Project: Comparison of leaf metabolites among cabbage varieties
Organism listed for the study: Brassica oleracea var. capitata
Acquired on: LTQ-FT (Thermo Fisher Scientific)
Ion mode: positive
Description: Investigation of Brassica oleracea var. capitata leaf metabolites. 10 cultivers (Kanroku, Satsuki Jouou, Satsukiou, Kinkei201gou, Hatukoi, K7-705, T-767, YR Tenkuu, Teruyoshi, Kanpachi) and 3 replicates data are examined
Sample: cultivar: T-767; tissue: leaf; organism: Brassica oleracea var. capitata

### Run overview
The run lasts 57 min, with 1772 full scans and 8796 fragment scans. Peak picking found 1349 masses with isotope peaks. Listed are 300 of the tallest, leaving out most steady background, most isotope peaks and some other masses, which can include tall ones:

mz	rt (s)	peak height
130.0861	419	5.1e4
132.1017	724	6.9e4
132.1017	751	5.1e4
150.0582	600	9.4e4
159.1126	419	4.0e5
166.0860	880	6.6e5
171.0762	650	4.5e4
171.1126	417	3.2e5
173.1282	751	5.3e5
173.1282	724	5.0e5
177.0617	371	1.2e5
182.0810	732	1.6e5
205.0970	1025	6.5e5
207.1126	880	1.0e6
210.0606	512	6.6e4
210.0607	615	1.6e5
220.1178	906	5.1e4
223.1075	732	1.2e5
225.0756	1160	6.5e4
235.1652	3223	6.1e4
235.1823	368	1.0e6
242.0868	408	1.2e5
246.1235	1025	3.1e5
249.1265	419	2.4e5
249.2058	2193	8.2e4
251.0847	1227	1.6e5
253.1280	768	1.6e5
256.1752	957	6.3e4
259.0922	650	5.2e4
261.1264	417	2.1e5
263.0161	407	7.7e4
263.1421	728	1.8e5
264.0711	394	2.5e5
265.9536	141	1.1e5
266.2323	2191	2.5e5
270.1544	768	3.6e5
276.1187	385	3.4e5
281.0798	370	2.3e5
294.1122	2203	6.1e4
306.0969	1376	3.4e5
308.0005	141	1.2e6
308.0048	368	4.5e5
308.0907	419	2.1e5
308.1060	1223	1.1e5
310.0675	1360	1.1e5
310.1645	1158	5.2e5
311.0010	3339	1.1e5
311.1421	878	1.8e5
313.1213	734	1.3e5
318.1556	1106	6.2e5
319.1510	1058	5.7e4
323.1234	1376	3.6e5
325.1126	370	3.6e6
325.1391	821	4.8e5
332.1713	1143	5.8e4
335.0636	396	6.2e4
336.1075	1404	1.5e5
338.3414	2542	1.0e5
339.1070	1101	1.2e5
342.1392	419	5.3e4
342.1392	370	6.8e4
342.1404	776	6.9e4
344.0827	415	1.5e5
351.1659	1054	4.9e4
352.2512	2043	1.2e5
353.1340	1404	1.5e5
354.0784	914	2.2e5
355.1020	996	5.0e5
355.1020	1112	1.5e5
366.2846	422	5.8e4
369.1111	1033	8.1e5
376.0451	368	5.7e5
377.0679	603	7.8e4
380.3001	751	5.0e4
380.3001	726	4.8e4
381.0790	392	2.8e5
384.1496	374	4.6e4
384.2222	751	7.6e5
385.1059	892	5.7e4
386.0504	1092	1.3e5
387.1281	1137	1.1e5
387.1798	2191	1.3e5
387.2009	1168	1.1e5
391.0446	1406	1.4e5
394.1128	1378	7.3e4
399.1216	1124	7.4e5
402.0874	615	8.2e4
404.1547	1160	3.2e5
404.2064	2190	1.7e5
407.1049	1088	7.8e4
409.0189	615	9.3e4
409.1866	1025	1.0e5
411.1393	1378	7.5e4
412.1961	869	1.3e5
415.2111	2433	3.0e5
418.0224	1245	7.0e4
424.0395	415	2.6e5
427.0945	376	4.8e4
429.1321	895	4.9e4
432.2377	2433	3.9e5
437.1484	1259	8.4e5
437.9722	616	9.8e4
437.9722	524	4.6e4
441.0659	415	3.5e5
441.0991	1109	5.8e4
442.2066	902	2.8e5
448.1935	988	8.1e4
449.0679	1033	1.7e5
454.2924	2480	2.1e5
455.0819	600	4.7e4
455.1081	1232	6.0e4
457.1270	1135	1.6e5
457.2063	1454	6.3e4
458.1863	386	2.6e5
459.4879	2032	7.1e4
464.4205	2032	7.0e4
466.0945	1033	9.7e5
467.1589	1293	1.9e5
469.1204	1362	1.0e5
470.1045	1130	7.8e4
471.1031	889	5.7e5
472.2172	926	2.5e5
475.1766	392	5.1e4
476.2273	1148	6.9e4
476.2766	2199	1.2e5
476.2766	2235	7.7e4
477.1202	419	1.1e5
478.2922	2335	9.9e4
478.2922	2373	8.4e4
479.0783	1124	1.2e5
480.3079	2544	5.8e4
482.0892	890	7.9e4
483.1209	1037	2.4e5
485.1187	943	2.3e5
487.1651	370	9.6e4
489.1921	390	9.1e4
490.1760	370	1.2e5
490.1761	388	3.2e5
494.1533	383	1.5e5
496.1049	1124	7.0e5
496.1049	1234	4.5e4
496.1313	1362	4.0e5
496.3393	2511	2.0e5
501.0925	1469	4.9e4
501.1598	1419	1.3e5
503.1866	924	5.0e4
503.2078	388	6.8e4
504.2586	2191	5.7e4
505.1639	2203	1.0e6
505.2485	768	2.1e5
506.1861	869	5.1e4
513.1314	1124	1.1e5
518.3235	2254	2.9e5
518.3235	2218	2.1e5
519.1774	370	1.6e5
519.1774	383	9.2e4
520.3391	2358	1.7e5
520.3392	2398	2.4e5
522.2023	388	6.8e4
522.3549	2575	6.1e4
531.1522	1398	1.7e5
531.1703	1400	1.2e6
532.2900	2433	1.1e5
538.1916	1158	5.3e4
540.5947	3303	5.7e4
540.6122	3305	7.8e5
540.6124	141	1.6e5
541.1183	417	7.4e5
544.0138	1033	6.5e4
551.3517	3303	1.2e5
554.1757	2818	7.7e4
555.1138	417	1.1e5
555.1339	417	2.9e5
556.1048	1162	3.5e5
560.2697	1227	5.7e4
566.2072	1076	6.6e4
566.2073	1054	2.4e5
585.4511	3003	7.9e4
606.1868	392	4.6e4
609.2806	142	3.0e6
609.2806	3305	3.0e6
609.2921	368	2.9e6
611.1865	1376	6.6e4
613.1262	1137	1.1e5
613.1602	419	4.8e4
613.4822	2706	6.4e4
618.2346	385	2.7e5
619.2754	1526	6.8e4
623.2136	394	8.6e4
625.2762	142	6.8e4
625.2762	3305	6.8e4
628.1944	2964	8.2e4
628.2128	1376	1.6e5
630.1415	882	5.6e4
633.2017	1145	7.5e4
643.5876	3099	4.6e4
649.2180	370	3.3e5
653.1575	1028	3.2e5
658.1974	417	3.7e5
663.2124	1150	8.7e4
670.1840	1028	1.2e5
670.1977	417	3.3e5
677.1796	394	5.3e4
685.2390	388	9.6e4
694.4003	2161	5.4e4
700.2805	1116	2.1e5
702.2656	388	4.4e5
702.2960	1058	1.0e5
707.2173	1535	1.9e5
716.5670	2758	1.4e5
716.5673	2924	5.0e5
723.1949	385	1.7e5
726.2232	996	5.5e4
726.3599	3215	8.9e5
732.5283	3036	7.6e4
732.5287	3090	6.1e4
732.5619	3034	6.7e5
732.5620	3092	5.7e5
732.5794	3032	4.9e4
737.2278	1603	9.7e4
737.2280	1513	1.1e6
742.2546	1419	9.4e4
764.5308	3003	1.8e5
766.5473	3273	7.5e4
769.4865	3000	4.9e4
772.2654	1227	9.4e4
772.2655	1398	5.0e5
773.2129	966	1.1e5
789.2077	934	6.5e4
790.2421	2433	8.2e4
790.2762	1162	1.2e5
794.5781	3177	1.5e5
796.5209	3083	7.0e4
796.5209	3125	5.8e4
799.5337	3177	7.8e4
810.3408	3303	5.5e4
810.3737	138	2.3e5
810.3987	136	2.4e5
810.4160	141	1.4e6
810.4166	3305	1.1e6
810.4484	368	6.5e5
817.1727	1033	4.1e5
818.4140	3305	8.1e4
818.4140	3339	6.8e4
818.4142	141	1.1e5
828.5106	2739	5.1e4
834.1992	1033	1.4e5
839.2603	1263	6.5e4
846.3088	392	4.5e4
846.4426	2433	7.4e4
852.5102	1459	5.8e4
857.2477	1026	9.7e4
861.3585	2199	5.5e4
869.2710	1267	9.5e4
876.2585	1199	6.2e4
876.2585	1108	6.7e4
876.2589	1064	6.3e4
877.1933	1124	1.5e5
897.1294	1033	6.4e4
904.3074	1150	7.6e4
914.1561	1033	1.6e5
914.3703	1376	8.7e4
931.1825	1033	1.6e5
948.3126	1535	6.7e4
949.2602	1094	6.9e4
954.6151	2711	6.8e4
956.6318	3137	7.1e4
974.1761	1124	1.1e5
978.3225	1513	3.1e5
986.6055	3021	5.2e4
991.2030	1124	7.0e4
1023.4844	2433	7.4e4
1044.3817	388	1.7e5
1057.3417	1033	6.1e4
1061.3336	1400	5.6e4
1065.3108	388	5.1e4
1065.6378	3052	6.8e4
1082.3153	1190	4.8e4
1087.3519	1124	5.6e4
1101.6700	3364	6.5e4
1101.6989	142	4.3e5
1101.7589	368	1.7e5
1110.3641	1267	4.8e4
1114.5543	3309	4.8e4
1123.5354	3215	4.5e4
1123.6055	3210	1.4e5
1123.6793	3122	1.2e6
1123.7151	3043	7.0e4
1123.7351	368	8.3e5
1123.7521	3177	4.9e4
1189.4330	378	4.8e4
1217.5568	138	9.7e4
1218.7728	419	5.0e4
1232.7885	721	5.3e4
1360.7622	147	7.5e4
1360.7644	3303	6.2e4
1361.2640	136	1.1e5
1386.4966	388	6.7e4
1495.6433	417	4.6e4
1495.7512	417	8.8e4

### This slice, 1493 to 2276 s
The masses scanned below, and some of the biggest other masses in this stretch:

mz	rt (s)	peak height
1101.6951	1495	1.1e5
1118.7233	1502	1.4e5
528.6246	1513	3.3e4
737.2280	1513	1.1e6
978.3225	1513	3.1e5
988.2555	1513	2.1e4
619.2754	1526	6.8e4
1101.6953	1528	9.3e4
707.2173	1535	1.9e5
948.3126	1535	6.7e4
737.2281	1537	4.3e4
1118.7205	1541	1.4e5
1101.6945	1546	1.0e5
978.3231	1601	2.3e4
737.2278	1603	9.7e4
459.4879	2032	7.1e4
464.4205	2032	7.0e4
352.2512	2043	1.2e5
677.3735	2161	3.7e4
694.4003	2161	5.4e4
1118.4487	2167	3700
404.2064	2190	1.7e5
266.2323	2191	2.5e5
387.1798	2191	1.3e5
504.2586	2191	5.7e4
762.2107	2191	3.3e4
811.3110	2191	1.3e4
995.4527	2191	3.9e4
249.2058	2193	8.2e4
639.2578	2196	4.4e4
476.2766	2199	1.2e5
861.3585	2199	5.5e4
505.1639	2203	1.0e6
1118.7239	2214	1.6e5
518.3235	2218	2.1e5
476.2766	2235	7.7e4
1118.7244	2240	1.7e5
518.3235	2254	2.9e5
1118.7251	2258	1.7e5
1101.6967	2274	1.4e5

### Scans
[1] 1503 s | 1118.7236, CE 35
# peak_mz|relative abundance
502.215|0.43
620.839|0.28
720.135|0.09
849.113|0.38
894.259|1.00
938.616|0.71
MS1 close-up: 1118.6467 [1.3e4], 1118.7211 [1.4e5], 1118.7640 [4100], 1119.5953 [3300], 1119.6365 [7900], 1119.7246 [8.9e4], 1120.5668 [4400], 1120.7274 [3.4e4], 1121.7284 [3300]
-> Best ion formula, uncertain: C60H96N9O11+. Another ion of the same compound would help confirm this. Some main peaks are unassigned, so the spectrum may be mixed.

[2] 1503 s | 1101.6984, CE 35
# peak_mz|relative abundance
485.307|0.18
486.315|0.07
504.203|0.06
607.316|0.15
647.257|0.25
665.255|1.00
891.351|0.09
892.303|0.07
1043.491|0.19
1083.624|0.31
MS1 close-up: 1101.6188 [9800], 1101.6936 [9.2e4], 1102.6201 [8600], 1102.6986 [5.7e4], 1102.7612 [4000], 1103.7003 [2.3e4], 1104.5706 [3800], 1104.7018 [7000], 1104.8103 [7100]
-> [M+H]+ of C60H92N8O11; a weak lead is Aureobasidin A, CCC(C)C1NC(=O)C2CCCN2C(=O)C(Cc2ccccc2)N(C)C(=O)C(Cc2ccccc2)NC(=O)C(C(C)C)N(C)C(=O)C(C(C)CC)OC(=O)C(C(C)(C)O)N(C)C(=O)C(CC(C)C)NC(=O)C(C(C)C)N(C)C1=O or something close to it. (p = 0.56).
Assigned peaks: 665.255 = C32H37N6O10+

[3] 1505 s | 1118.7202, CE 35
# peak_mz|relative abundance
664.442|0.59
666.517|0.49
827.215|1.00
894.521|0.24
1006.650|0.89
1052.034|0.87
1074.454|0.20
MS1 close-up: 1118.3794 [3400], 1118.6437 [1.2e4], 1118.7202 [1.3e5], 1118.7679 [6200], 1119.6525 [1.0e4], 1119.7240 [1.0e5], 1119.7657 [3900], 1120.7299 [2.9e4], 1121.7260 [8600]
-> Best ion formula, uncertain: C60H96N9O11+. Another ion of the same compound would help confirm this. (p = 0.72).
Assigned peaks: 894.521 = C48H72N5O11+

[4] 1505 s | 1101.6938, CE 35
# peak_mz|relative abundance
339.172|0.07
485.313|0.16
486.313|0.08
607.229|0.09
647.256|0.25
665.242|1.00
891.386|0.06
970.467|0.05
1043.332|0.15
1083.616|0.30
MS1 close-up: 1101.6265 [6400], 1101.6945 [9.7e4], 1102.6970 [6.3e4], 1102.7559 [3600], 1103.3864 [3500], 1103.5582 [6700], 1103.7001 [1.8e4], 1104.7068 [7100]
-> [M+H]+ of C60H92N8O11; a weak lead is Aureobasidin A, CCC(C)C1NC(=O)C2CCCN2C(=O)C(Cc2ccccc2)N(C)C(=O)C(Cc2ccccc2)NC(=O)C(C(C)C)N(C)C(=O)C(C(C)CC)OC(=O)C(C(C)(C)O)N(C)C(=O)C(CC(C)C)NC(=O)C(C(C)C)N(C)C1=O or something close to it. (p = 0.56).
Assigned peaks: 665.242 = C33H37N4O11+

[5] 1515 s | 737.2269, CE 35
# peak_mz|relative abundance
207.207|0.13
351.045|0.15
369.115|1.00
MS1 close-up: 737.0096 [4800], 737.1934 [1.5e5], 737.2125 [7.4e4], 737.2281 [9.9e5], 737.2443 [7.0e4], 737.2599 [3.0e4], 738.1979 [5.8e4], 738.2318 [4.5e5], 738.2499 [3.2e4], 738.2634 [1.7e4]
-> Best ion formula, uncertain: C32H42NaO18+. (p = 0.52)

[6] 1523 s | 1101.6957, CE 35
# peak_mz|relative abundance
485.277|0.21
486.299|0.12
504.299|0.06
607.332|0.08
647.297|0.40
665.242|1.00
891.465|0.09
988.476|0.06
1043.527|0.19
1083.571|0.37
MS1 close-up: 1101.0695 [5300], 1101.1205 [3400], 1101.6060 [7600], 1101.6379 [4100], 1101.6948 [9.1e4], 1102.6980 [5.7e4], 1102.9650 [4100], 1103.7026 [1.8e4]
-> [M+H]+ of C60H92N8O11; a weak lead is Aureobasidin A, CCC(C)C1NC(=O)C2CCCN2C(=O)C(Cc2ccccc2)N(C)C(=O)C(Cc2ccccc2)NC(=O)C(C(C)C)N(C)C(=O)C(C(C)CC)OC(=O)C(C(C)(C)O)N(C)C(=O)C(CC(C)C)NC(=O)C(C(C)C)N(C)C1=O or something close to it. (p = 0.56).
Assigned peaks: 665.242 = C33H37N4O11+; 891.465 = C45H63N8O11+

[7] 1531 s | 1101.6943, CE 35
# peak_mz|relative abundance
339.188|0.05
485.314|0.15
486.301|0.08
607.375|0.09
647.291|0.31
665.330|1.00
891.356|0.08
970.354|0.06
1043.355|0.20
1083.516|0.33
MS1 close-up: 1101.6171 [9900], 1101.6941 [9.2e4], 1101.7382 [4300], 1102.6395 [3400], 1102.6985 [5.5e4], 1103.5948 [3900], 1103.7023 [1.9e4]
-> [M+H]+ of C60H92N8O11; a weak lead is Aureobasidin A, CCC(C)C1NC(=O)C2CCCN2C(=O)C(Cc2ccccc2)N(C)C(=O)C(Cc2ccccc2)NC(=O)C(C(C)C)N(C)C(=O)C(C(C)CC)OC(=O)C(C(C)(C)O)N(C)C(=O)C(CC(C)C)NC(=O)C(C(C)C)N(C)C1=O or something close to it. (p = 0.56)

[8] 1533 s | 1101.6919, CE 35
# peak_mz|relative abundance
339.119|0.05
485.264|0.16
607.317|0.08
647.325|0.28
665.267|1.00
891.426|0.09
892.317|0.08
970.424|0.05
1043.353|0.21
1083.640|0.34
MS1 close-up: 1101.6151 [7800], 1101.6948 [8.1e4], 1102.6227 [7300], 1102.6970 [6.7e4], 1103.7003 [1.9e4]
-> [M+H]+ of C60H92N8O11; a weak lead is Aureobasidin A, CCC(C)C1NC(=O)C2CCCN2C(=O)C(Cc2ccccc2)N(C)C(=O)C(Cc2ccccc2)NC(=O)C(C(C)C)N(C)C(=O)C(C(C)CC)OC(=O)C(C(C)(C)O)N(C)C(=O)C(CC(C)C)NC(=O)C(C(C)C)N(C)C1=O or something close to it. A better scan would help confirm this. (p = 0.52)

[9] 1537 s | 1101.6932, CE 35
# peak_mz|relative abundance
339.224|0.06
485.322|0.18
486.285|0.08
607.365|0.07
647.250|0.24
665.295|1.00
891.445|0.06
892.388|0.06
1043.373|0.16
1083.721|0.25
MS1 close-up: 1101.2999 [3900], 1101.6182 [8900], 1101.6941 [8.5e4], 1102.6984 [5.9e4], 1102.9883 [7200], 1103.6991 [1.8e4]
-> [M+H]+ of C60H92N8O11; a weak lead is Aureobasidin A, CCC(C)C1NC(=O)C2CCCN2C(=O)C(Cc2ccccc2)N(C)C(=O)C(Cc2ccccc2)NC(=O)C(C(C)C)N(C)C(=O)C(C(C)CC)OC(=O)C(C(C)(C)O)N(C)C(=O)C(CC(C)C)NC(=O)C(C(C)C)N(C)C1=O or something close to it. (p = 0.56)

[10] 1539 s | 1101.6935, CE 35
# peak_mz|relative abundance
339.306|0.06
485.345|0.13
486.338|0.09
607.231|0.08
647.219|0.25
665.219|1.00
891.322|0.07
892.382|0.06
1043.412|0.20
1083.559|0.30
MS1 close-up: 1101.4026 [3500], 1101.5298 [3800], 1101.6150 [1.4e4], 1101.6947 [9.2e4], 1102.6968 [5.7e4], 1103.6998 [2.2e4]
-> [M+H]+ of C60H92N8O11; a weak lead is Aureobasidin A, CCC(C)C1NC(=O)C2CCCN2C(=O)C(Cc2ccccc2)N(C)C(=O)C(Cc2ccccc2)NC(=O)C(C(C)C)N(C)C(=O)C(C(C)CC)OC(=O)C(C(C)(C)O)N(C)C(=O)C(CC(C)C)NC(=O)C(C(C)C)N(C)C1=O or something close to it. (p = 0.52).
Chance of each structure for C60H92N8O11 [M+H]+: Aureobasidin A, CCC(C)C1NC(=O)C2CCCN2C(=O)C(Cc2ccccc2)N(C)C(=O)C(Cc2ccccc2)NC(=O)C(C(C)C)N(C)C(=O)C(C(C)CC)OC(=O)C(C(C)(C)O)N(C)C(=O)C(CC(C)C)NC(=O)C(C(C)C)N(C)C1=O, p=39%; other, p=61%
Assigned peaks: 339.306 = C25H39+; 665.219 = C31H33N6O11+

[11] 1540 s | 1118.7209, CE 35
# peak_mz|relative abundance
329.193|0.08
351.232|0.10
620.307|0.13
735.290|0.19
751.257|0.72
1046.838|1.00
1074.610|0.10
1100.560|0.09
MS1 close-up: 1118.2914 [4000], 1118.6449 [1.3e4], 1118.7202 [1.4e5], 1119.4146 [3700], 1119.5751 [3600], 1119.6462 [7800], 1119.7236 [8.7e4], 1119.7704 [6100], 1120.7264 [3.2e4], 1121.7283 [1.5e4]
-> Best ion formula, uncertain: C60H96N9O11+. Another ion of the same compound would help confirm this. Some main peaks are unassigned, so the spectrum may be mixed.

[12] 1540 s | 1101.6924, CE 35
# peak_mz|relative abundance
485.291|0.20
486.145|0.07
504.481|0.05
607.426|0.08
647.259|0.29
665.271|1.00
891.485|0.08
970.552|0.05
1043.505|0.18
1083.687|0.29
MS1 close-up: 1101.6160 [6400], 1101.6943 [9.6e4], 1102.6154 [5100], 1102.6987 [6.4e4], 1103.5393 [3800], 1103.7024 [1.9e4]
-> [M+H]+ of C60H92N8O11; a weak lead is Aureobasidin A, CCC(C)C1NC(=O)C2CCCN2C(=O)C(Cc2ccccc2)N(C)C(=O)C(Cc2ccccc2)NC(=O)C(C(C)C)N(C)C(=O)C(C(C)CC)OC(=O)C(C(C)(C)O)N(C)C(=O)C(CC(C)C)NC(=O)C(C(C)C)N(C)C1=O or something close to it. A better scan would help confirm this. (p = 0.52).
Assigned peaks: 891.485 = C47H67N6O11+; 970.552 = C54H76N5O11+; 1083.687 = C60H91N8O10+ (H2O lost)

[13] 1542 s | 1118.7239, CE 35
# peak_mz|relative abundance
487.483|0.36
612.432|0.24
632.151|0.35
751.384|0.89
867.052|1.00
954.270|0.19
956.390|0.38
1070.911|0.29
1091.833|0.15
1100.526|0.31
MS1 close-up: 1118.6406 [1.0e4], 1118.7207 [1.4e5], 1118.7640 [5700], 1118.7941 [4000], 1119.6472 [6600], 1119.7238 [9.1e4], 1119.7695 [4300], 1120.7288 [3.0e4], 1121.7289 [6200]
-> Best ion formula, uncertain: C60H96N9O11+. Another ion of the same compound would help confirm this. Some main peaks are unassigned, so the spectrum may be mixed.

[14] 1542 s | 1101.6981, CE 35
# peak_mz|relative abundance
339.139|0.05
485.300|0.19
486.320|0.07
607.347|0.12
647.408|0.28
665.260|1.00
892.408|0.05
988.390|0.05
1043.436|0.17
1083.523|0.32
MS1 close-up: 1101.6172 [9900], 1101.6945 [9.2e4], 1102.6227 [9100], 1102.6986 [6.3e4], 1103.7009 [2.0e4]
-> [M+H]+ of C60H92N8O11; a weak lead is Aureobasidin A, CCC(C)C1NC(=O)C2CCCN2C(=O)C(Cc2ccccc2)N(C)C(=O)C(Cc2ccccc2)NC(=O)C(C(C)C)N(C)C(=O)C(C(C)CC)OC(=O)C(C(C)(C)O)N(C)C(=O)C(CC(C)C)NC(=O)C(C(C)C)N(C)C1=O or something close to it. A better scan would help confirm this. (p = 0.52).
Assigned peaks: 665.260 = C32H37N6O10+

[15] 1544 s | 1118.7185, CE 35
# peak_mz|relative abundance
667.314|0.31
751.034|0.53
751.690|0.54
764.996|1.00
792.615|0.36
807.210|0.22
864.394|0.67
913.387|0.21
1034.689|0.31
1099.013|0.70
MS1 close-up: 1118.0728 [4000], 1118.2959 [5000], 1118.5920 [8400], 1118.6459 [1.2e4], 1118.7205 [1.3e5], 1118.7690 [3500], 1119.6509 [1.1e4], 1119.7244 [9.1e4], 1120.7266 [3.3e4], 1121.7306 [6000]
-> Best ion formula, uncertain: C60H96N9O11+. Another ion of the same compound would help confirm this. Some main peaks are unassigned, so the spectrum may be mixed.

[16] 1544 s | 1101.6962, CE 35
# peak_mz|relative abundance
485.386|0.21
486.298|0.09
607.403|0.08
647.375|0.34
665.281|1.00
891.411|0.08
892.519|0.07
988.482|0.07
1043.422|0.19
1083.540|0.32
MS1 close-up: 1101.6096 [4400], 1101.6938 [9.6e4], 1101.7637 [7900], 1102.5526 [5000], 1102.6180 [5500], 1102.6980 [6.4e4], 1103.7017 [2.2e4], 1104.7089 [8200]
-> [M+H]+ of C60H92N8O11; a weak lead is Aureobasidin A, CCC(C)C1NC(=O)C2CCCN2C(=O)C(Cc2ccccc2)N(C)C(=O)C(Cc2ccccc2)NC(=O)C(C(C)C)N(C)C(=O)C(C(C)CC)OC(=O)C(C(C)(C)O)N(C)C(=O)C(CC(C)C)NC(=O)C(C(C)C)N(C)C1=O or something close to it. (p = 0.56).
Assigned peaks: 665.281 = C34H41N4O10+; 892.519 = C47H70N7O10+

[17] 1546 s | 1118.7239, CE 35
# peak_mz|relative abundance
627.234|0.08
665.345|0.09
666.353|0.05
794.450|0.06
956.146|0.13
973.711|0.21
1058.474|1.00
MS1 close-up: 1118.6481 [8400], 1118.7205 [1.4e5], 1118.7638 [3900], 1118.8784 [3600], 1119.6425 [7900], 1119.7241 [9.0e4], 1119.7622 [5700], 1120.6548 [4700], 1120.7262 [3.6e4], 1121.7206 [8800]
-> Best ion formula, uncertain: C60H96N9O11+. Another ion of the same compound would help confirm this. Some main peaks are unassigned, so the spectrum may be mixed.

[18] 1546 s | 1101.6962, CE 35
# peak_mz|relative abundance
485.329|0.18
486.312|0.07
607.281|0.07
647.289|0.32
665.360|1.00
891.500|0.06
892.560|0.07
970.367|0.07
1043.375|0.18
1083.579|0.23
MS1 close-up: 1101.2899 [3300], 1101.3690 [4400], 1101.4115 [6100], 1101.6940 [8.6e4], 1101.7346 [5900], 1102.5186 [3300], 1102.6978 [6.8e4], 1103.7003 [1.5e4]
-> [M+H]+ of C60H92N8O11; a weak lead is Aureobasidin A, CCC(C)C1NC(=O)C2CCCN2C(=O)C(Cc2ccccc2)N(C)C(=O)C(Cc2ccccc2)NC(=O)C(C(C)C)N(C)C(=O)C(C(C)CC)OC(=O)C(C(C)(C)O)N(C)C(=O)C(CC(C)C)NC(=O)C(C(C)C)N(C)C1=O or something close to it. A better scan would help confirm this. (p = 0.52).
Assigned peaks: 891.500 = C46H67N8O10+

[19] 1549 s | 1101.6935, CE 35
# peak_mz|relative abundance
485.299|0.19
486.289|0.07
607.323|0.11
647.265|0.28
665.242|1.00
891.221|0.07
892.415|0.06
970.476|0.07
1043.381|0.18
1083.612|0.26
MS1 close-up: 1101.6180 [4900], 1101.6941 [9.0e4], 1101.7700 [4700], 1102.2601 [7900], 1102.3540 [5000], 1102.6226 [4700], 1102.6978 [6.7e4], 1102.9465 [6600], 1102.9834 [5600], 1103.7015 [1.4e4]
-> [M+H]+ of C60H92N8O11; a weak lead is Aureobasidin A, CCC(C)C1NC(=O)C2CCCN2C(=O)C(Cc2ccccc2)N(C)C(=O)C(Cc2ccccc2)NC(=O)C(C(C)C)N(C)C(=O)C(C(C)CC)OC(=O)C(C(C)(C)O)N(C)C(=O)C(CC(C)C)NC(=O)C(C(C)C)N(C)C1=O or something close to it. A better scan would help confirm this. (p = 0.52).
Assigned peaks: 665.242 = C33H37N4O11+

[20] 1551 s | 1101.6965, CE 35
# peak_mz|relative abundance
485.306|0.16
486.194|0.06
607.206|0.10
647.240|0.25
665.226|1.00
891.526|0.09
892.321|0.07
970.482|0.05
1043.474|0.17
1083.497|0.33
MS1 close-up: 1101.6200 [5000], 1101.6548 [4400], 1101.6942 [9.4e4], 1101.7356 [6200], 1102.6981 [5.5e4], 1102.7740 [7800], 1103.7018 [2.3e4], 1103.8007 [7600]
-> [M+H]+ of C60H92N8O11; a weak lead is Aureobasidin A, CCC(C)C1NC(=O)C2CCCN2C(=O)C(Cc2ccccc2)N(C)C(=O)C(Cc2ccccc2)NC(=O)C(C(C)C)N(C)C(=O)C(C(C)CC)OC(=O)C(C(C)(C)O)N(C)C(=O)C(CC(C)C)NC(=O)C(C(C)C)N(C)C1=O or something close to it. A better scan would help confirm this. (p = 0.52)

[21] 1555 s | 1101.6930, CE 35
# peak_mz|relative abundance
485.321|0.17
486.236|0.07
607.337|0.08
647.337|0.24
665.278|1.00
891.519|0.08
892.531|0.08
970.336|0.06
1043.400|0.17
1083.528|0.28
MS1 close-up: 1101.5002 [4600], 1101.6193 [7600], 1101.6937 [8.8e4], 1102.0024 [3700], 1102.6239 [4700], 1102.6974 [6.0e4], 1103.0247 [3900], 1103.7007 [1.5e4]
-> [M+H]+ of C60H92N8O11; a weak lead is Aureobasidin A, CCC(C)C1NC(=O)C2CCCN2C(=O)C(Cc2ccccc2)N(C)C(=O)C(Cc2ccccc2)NC(=O)C(C(C)C)N(C)C(=O)C(C(C)CC)OC(=O)C(C(C)(C)O)N(C)C(=O)C(CC(C)C)NC(=O)C(C(C)C)N(C)C1=O or something close to it. A better scan would help confirm this. (p = 0.52).
Assigned peaks: 665.278 = C34H41N4O10+

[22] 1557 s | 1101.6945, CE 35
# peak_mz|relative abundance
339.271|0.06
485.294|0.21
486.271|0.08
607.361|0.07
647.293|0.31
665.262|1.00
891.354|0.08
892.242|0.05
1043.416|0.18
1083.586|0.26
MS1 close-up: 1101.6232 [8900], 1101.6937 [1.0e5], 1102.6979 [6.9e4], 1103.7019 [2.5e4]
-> [M+H]+ of C60H92N8O11; a weak lead is Aureobasidin A, CCC(C)C1NC(=O)C2CCCN2C(=O)C(Cc2ccccc2)N(C)C(=O)C(Cc2ccccc2)NC(=O)C(C(C)C)N(C)C(=O)C(C(C)CC)OC(=O)C(C(C)(C)O)N(C)C(=O)C(CC(C)C)NC(=O)C(C(C)C)N(C)C1=O or something close to it. (p = 0.52) Likely class: Peptidomimetics. A better scan would help confirm this.

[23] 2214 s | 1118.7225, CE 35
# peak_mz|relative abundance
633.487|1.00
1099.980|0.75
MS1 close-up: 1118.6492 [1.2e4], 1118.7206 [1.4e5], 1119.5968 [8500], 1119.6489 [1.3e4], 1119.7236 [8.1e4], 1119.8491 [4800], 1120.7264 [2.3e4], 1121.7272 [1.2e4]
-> [M+NH4]+ of C60H92N8O11; a weak lead is Aureobasidin A, CCC(C)C1NC(=O)C2CCCN2C(=O)C(Cc2ccccc2)N(C)C(=O)C(Cc2ccccc2)NC(=O)C(C(C)C)N(C)C(=O)C(C(C)CC)OC(=O)C(C(C)(C)O)N(C)C(=O)C(CC(C)C)NC(=O)C(C(C)C)N(C)C1=O or something close to it. Another ion of the same compound would help confirm this. (p = 0.51)

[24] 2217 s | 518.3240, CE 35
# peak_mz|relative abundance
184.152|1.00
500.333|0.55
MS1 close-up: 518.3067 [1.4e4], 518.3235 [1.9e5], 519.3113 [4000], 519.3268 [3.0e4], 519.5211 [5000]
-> Best ion formula, uncertain: C26H49NO7P+. A better scan would help confirm this. Some main peaks are unassigned, so the spectrum may be mixed.

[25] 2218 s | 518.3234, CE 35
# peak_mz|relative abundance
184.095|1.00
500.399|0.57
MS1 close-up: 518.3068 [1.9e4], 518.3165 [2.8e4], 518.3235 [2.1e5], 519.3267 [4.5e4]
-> Tentatively the lipid LPC 18:3 (C26H48NO7P, [M+H]+). A better scan would help confirm this. (p = 0.66).
Assigned peaks: 184.095 = C9H14NO3+

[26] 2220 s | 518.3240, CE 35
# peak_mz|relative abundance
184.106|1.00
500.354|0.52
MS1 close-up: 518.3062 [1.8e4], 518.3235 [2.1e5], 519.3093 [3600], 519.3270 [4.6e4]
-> Best ion formula, uncertain: C26H49NO7P+. A better scan would help confirm this. Some main peaks are unassigned, so the spectrum may be mixed.

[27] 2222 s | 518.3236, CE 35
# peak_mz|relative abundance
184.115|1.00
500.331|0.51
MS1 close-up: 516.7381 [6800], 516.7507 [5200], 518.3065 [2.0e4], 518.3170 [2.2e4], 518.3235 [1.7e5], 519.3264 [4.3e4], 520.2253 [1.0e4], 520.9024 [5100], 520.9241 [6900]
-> Best ion formula, uncertain: C26H49NO7P+. A better scan would help confirm this. Some main peaks are unassigned, so the spectrum may be mixed.

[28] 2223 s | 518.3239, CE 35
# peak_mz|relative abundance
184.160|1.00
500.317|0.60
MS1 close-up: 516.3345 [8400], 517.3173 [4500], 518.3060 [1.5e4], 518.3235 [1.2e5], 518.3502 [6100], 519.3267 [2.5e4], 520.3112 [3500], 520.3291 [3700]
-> Best ion formula, uncertain: C26H49NO7P+. A better scan would help confirm this. Some main peaks are unassigned, so the spectrum may be mixed.

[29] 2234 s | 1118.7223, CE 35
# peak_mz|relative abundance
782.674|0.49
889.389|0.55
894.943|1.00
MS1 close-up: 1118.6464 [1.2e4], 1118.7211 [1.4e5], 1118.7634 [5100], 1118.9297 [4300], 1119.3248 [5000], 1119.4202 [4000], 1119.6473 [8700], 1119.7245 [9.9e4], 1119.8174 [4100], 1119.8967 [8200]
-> Best ion formula, uncertain: C60H96N9O11+. Another ion of the same compound would help confirm this. Some main peaks are unassigned, so the spectrum may be mixed.

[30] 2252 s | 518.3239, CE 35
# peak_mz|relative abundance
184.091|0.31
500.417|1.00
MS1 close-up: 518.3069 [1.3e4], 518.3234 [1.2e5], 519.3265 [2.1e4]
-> Best ion formula, uncertain: C26H49NO7P+. A better scan would help confirm this. Some main peaks are unassigned, so the spectrum may be mixed.

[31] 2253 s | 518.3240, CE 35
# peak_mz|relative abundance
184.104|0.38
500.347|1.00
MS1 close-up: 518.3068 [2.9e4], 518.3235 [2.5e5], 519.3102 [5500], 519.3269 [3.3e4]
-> Best ion formula, uncertain: C26H49NO7P+. A better scan would help confirm this. Some main peaks are unassigned, so the spectrum may be mixed.

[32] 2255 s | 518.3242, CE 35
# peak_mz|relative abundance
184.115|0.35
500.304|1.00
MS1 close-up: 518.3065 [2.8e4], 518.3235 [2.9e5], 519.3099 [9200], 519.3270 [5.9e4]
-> Best ion formula, uncertain: C26H49NO7P+. A better scan would help confirm this. Some main peaks are unassigned, so the spectrum may be mixed.

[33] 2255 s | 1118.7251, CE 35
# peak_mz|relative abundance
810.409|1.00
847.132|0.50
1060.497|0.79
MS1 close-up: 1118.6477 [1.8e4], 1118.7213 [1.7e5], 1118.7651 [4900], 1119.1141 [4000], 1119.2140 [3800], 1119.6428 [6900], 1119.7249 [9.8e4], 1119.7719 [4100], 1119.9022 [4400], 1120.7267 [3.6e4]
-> Best ion formula, uncertain: C60H96N9O11+. Another ion of the same compound would help confirm this. Some main peaks are unassigned, so the spectrum may be mixed.

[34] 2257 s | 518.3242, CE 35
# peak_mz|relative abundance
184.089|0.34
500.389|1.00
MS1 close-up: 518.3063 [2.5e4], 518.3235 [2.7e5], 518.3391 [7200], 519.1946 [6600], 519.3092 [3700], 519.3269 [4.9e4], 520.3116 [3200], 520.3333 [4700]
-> The ion is C26H49NO7P+. A better scan would help confirm this. Some main peaks are unassigned, so the spectrum may be mixed.

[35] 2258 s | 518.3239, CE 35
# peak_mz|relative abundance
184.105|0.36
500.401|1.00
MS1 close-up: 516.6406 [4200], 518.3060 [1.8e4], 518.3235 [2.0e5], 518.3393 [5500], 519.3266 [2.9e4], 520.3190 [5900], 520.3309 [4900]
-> The ion is C26H49NO7P+. A better scan would help confirm this. Some main peaks are unassigned, so the spectrum may be mixed.

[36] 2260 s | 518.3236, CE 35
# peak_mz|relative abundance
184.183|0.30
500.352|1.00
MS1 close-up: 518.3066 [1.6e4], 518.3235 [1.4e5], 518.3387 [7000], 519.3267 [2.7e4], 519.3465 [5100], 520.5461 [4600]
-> The ion is C26H49NO7P+. A better scan would help confirm this. Some main peaks are unassigned, so the spectrum may be mixed.

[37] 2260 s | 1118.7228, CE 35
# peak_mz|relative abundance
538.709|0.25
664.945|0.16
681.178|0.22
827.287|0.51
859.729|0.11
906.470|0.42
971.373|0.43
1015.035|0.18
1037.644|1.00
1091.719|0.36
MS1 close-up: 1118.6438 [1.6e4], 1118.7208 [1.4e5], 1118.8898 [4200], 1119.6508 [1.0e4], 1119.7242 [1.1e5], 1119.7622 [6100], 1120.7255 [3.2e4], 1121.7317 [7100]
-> Best ion formula, uncertain: C60H96N9O11+. Another ion of the same compound would help confirm this.

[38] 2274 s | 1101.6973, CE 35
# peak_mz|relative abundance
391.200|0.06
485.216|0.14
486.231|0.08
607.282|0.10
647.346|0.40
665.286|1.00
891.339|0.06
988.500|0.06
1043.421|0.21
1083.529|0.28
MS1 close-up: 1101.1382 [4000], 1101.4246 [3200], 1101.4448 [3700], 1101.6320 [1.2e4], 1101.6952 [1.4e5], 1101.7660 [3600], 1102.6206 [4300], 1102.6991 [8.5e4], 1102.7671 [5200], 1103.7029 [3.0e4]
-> [M+H]+ of C60H92N8O11; a weak lead is Aureobasidin A, CCC(C)C1NC(=O)C2CCCN2C(=O)C(Cc2ccccc2)N(C)C(=O)C(Cc2ccccc2)NC(=O)C(C(C)C)N(C)C(=O)C(C(C)CC)OC(=O)C(C(C)(C)O)N(C)C(=O)C(CC(C)C)NC(=O)C(C(C)C)N(C)C1=O or something close to it. (p = 0.56)

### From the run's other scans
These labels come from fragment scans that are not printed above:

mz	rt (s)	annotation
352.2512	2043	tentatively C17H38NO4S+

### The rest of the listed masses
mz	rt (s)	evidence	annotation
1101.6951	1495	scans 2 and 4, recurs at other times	tentatively Aureobasidin A or an isomer, C60H92N8O11 [M+H]+ (perhaps background, or a peak's tail)
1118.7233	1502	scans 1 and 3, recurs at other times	tentatively C60H96N9O11+ (the spectrum may be mixed) (perhaps background, or a peak's tail)
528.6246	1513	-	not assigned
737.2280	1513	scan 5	tentatively C32H42NaO18+
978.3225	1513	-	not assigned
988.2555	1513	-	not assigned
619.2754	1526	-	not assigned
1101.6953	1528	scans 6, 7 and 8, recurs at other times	tentatively Aureobasidin A or an isomer, C60H92N8O11 [M+H]+ (perhaps background, or a peak's tail)
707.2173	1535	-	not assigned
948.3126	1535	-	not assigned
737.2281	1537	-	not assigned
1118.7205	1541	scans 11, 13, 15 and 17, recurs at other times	tentatively C60H96N9O11+ (the spectrum may be mixed) (perhaps background, or a peak's tail)
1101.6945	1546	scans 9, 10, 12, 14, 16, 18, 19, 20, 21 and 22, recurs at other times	tentatively Aureobasidin A or an isomer, C60H92N8O11 [M+H]+ (perhaps background, or a peak's tail)
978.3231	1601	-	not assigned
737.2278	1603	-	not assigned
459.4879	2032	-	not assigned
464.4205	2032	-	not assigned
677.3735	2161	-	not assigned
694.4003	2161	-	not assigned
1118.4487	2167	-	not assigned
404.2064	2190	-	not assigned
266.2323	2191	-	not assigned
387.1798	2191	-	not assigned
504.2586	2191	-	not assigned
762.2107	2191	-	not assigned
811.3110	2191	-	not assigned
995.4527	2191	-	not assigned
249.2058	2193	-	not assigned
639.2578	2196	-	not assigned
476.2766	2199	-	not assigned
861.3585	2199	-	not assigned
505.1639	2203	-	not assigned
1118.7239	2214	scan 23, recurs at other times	tentatively Aureobasidin A or an isomer, C60H92N8O11 [M+NH4]+ (perhaps background, or a peak's tail)
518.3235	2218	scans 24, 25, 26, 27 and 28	tentatively LPC 18:3, C26H48NO7P [M+H]+
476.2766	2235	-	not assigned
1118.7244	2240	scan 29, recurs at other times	tentatively C60H96N9O11+ (the spectrum may be mixed) (perhaps background, or a peak's tail)
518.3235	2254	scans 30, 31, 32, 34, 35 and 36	tentatively C26H49NO7P+ (the spectrum may be mixed)
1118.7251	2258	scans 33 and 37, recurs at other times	tentatively C60H96N9O11+ (the spectrum may be mixed) (perhaps background, or a peak's tail)
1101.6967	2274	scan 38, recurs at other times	tentatively Aureobasidin A or an isomer, C60H92N8O11 [M+H]+ (perhaps background, or a peak's tail)